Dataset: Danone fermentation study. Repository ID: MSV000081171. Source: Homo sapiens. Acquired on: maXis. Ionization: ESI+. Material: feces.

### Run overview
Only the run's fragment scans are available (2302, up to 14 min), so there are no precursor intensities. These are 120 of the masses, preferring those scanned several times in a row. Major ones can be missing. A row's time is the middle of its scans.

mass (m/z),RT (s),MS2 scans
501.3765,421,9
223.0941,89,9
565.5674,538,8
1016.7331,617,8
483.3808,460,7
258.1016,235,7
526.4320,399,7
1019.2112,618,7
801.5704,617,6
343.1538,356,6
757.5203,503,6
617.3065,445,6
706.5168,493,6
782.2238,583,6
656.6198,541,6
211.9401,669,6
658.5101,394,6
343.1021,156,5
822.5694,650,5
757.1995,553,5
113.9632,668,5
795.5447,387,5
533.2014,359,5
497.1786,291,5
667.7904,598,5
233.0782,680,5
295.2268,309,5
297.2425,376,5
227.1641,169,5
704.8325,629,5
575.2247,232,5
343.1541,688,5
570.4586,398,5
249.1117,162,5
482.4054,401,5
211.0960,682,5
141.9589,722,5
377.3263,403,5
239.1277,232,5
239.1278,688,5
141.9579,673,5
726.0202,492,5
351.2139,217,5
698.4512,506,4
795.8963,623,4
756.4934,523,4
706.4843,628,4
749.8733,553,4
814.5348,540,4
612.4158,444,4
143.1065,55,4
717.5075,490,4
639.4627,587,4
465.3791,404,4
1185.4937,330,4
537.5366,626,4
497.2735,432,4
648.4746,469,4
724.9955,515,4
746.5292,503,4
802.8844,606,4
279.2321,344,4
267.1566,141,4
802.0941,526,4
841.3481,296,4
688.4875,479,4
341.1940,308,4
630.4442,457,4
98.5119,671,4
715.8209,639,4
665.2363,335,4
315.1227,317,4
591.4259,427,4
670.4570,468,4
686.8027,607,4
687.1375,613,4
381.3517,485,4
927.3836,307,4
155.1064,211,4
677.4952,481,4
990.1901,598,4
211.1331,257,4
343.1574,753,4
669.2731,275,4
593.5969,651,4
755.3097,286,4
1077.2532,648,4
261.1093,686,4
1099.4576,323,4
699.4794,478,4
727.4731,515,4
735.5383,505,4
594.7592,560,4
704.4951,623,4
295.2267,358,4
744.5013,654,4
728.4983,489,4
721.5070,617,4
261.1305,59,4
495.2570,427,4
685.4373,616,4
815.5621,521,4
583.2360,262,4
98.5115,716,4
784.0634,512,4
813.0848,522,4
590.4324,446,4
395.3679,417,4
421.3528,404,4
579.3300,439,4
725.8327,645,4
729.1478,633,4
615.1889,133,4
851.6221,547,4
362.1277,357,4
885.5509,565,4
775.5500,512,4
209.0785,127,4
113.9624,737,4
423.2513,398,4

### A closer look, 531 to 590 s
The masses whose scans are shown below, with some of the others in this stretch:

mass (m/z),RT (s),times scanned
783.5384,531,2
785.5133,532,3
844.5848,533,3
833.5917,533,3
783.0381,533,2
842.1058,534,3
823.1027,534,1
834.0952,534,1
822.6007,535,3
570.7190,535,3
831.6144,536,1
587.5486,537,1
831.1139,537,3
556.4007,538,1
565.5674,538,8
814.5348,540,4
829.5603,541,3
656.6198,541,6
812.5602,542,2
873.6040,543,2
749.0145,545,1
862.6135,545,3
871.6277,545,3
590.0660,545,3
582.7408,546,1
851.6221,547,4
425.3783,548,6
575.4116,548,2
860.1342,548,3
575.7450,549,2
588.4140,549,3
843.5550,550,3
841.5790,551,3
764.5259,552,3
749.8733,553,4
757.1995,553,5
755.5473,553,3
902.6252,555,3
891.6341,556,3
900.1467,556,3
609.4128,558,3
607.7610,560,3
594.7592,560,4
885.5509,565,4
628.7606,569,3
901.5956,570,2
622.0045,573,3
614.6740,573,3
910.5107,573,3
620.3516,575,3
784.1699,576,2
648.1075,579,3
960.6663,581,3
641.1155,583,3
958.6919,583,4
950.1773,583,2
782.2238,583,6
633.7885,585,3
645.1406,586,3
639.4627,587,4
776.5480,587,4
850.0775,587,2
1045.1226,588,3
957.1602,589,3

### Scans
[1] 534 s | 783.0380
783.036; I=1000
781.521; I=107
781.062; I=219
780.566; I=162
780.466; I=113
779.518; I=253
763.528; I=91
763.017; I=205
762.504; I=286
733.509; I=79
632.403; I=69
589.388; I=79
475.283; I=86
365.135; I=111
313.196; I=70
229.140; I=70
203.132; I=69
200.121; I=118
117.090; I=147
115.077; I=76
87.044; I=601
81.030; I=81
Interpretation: Fragments with one fitting formula: 87.044 C4H7O2+.

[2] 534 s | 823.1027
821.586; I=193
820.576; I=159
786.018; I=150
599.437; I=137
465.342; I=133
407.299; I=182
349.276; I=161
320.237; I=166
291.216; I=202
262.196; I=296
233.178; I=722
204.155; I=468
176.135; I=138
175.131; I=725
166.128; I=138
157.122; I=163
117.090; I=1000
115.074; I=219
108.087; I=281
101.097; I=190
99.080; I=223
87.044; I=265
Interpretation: Fragments with one fitting formula: 101.097 C6H13O+, 99.080 C6H11O+, 87.044 C4H7O2+.

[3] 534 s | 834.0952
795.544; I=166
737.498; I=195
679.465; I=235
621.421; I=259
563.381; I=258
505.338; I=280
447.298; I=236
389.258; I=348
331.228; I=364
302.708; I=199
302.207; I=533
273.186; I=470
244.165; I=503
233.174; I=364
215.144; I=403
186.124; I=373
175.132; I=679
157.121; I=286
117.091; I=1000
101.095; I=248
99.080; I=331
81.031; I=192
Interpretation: Fragments with one fitting formula: 117.091 C6H13O2+, 99.080 C6H11O+.

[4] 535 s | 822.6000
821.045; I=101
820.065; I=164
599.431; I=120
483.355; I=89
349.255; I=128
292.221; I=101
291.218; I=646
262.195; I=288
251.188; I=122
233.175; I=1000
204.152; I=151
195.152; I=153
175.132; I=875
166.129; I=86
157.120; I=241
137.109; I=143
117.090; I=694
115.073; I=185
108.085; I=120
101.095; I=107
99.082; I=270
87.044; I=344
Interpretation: Fragments with one fitting formula: 87.044 C4H7O2+.

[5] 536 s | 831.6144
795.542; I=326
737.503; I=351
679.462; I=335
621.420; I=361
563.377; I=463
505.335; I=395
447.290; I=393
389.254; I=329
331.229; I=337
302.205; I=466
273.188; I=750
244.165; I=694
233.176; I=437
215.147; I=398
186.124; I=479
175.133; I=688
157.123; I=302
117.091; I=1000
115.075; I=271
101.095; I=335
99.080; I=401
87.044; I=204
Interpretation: Fragments with one fitting formula: 157.123 C9H17O2+, 87.044 C4H7O2+.

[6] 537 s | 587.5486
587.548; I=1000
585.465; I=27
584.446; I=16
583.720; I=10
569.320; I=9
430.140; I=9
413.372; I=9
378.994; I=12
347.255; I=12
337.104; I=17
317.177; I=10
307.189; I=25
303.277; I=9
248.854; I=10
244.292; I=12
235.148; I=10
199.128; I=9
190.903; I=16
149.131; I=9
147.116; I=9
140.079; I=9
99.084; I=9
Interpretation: The ion is C36H72N2NaO2+. Another ion of the same compound would help confirm this.

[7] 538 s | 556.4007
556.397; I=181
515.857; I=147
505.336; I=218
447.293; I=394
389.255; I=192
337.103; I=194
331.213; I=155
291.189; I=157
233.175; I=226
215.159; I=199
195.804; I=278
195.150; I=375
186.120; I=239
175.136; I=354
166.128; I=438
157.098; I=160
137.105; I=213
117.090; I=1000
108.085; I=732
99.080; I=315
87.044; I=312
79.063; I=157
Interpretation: Fragments with one fitting formula: 87.044 C4H7O2+.

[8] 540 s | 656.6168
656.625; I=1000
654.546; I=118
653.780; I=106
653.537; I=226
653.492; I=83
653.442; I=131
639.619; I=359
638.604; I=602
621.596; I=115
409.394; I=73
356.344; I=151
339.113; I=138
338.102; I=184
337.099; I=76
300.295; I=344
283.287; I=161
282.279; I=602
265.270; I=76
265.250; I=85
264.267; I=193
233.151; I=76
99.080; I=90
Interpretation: Formula candidates: C40H82NO5+, score 0.94. Top candidate: [M+H]+ of C40H81NO5. Under C40H82NO5+: fragments: 638.604 C40H80NO4+, 282.279 C18H36NO+, 264.267 C18H34N+, 99.080 C6H11O+. Mass differences fit H2O to 638.604.

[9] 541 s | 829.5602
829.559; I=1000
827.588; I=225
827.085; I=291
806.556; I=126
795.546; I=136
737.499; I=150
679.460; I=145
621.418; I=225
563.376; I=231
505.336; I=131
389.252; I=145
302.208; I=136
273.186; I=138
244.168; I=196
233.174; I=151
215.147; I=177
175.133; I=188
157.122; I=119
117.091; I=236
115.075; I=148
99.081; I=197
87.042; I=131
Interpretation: Fragments with one fitting formula: 99.081 C6H11O+.

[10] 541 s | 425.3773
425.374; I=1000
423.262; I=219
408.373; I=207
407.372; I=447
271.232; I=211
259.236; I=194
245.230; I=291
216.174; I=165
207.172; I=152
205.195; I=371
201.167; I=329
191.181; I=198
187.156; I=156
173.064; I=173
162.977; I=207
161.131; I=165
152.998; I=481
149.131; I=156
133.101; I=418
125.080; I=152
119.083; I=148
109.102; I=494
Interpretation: Fragments with one fitting formula: 149.131 C11H17+, 133.101 C10H13+, 109.102 C8H13+.

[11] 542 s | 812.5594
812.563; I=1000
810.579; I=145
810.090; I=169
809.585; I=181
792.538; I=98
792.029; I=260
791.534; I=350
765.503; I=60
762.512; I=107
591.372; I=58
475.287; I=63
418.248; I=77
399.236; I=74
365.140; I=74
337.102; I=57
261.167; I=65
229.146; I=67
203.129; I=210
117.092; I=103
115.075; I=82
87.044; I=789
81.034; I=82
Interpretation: Fragments with one fitting formula: 115.075 C6H11O2+, 87.044 C4H7O2+, 81.034 C5H5O+.

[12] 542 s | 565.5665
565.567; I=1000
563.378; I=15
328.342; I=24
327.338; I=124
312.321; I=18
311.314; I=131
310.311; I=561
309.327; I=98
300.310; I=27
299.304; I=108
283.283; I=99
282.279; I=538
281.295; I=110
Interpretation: Likely N-[2-(hexadecanoylamino)ethyl]octadecanamide, CCCCCCCCCCCCCCCCCC(=O)NCCNC(=O)CCCCCCCCCCCCCCC or a close isomer (C36H72N2O2, [M+H]+). (p = 0.73). Class: Fatty Acyls.
Peaks: 281.295 C18H37N2+; 282.279 C18H36NO+; 299.304 C18H39N2O+; 309.327 C20H41N2+; 310.311 C20H40NO+; 327.338 C20H43N2O+; 565.567 C36H73N2O2+ precursor

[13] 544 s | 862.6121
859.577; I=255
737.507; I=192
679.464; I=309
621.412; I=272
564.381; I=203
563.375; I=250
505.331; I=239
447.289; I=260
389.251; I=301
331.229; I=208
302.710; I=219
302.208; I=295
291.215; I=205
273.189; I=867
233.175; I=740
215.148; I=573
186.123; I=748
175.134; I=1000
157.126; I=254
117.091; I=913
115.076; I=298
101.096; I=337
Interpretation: Fragments with one fitting formula: 115.076 C6H11O2+.

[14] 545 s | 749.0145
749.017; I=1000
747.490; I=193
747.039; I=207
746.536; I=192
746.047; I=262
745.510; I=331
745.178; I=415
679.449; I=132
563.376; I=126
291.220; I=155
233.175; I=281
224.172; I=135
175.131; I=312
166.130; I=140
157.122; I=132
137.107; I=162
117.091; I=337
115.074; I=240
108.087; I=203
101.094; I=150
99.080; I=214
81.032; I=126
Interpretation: Fragments with one fitting formula: 157.122 C9H17O2+, 137.107 C8H13N2+.

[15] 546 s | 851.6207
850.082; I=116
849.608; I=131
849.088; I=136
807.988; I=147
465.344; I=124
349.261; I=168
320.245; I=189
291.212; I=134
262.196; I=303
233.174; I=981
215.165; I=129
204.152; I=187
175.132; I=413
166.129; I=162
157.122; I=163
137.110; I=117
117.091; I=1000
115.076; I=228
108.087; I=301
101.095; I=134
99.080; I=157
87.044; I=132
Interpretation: Fragments with one fitting formula: 87.044 C4H7O2+.

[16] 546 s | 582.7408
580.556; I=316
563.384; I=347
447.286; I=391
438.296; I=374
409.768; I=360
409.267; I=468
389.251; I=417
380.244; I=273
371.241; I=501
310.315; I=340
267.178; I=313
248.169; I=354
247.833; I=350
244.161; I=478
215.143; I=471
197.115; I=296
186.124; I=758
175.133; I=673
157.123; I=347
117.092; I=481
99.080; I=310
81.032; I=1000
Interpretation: Fragments with one fitting formula: 157.123 C9H17O2+, 117.092 C6H13O2+.

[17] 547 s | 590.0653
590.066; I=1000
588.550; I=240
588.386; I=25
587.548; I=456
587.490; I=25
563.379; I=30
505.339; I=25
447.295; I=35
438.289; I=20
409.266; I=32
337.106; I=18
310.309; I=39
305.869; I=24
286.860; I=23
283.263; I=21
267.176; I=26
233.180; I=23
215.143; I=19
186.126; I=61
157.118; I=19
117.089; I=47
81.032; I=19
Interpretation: Likely inorganic or metal-containing ion. (p = 0.80)

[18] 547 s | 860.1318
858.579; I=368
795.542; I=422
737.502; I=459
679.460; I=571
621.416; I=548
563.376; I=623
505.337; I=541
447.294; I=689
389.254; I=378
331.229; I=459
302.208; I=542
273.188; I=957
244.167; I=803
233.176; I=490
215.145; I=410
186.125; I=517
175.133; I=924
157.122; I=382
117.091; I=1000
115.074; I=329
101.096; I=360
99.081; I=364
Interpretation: Fragments with one fitting formula: 157.122 C9H17O2+, 117.091 C6H13O2+, 99.081 C6H11O+.

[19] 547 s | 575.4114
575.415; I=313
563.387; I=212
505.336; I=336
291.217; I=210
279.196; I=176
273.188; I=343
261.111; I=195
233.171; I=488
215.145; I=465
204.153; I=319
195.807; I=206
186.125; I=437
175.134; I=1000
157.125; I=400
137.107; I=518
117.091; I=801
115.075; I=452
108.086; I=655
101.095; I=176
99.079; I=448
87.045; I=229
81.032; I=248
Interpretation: Fragments with one fitting formula: 137.107 C8H13N2+, 117.091 C6H13O2+.

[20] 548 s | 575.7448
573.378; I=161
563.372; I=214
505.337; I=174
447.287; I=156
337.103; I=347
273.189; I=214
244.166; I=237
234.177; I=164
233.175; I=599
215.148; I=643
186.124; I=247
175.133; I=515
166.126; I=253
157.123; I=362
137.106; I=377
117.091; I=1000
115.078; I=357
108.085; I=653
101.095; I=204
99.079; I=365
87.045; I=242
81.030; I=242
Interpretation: Fragments with one fitting formula: 157.123 C9H17O2+, 117.091 C6H13O2+.

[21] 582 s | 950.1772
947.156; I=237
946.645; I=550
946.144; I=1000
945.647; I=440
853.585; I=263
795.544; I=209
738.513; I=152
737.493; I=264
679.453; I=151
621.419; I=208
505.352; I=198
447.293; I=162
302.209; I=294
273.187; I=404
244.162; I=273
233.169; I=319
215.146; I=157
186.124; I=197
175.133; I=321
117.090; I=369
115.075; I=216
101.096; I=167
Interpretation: Fragments with one fitting formula: 101.096 C6H13O+.

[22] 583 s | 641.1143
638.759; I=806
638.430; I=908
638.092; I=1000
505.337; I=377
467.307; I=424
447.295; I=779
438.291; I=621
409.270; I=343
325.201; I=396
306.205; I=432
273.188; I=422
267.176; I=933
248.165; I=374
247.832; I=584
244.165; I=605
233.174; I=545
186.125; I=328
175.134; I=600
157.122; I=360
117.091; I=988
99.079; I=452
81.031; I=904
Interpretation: Tentative composition C30H25O16+. A better scan would help confirm this. Some main peaks are unassigned, so the spectrum may be mixed.

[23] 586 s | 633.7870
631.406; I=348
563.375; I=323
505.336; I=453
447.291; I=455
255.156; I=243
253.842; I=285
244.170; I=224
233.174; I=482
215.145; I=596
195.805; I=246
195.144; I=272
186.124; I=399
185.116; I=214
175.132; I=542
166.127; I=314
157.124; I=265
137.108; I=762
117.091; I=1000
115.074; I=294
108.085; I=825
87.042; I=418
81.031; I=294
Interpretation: Fragments with one fitting formula: 137.108 C8H13N2+.

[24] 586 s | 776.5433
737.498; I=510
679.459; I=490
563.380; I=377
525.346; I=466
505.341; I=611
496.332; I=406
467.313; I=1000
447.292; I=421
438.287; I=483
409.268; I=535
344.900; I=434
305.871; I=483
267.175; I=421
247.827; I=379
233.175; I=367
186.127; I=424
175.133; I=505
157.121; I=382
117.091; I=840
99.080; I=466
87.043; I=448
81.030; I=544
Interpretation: Fragments with one fitting formula: 87.043 C4H7O2+.

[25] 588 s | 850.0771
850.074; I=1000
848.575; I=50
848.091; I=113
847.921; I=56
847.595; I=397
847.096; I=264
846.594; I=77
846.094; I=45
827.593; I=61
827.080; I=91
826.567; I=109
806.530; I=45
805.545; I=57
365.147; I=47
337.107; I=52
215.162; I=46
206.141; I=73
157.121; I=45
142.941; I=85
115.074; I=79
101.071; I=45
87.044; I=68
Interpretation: Fragments with one fitting formula: 101.071 C4H9N2O+, 87.044 C4H7O2+.

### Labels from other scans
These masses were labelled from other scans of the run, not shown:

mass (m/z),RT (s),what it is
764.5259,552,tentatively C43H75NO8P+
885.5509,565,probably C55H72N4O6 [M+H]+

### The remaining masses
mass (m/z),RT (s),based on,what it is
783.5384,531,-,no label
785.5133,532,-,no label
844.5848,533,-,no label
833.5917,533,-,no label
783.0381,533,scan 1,no label
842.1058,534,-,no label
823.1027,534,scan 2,no label
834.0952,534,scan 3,no label
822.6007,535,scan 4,no label
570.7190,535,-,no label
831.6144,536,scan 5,no label
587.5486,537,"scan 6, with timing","probably [M+Na]+ of the molecule that gives 565.5674 (likely N-[2-(hexadecanoylamino)ethyl]octadecanamide or an isomer), usually a lab contaminant"
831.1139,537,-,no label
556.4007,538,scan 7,no label
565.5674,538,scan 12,"likely N-[2-(hexadecanoylamino)ethyl]octadecanamide or an isomer, C36H72N2O2 [M+H]+, usually a lab contaminant"
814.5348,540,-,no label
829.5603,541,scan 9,no label
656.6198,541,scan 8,no label
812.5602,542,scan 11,no label
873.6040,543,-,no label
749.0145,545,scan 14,no label
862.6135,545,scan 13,no label
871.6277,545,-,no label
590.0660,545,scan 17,probably an inorganic or metal-containing ion
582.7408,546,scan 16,no label
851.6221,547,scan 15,no label
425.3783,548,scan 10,no label
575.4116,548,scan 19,no label
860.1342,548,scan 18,no label
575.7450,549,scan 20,no label
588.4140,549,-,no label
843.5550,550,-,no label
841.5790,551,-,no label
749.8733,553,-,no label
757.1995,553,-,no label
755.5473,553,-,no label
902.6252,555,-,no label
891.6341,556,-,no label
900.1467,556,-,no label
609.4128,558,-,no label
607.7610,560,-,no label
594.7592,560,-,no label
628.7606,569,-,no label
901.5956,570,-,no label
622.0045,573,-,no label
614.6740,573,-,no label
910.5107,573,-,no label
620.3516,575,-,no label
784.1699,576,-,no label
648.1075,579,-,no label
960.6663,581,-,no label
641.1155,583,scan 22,tentatively C30H25O16+ (the spectrum may be mixed)
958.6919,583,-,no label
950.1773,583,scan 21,no label
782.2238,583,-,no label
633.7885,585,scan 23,no label
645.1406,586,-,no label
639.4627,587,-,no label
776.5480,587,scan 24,no label
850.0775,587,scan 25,no label
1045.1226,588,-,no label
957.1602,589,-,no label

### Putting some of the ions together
- At 538 s, 2 masses probably come from one molecule, likely N-[2-(hexadecanoylamino)ethyl]octadecanamide or an isomer (C36H72N2O2), usually a lab contaminant: 565.5674 [M+H]+ and 587.5486 [M+Na]+.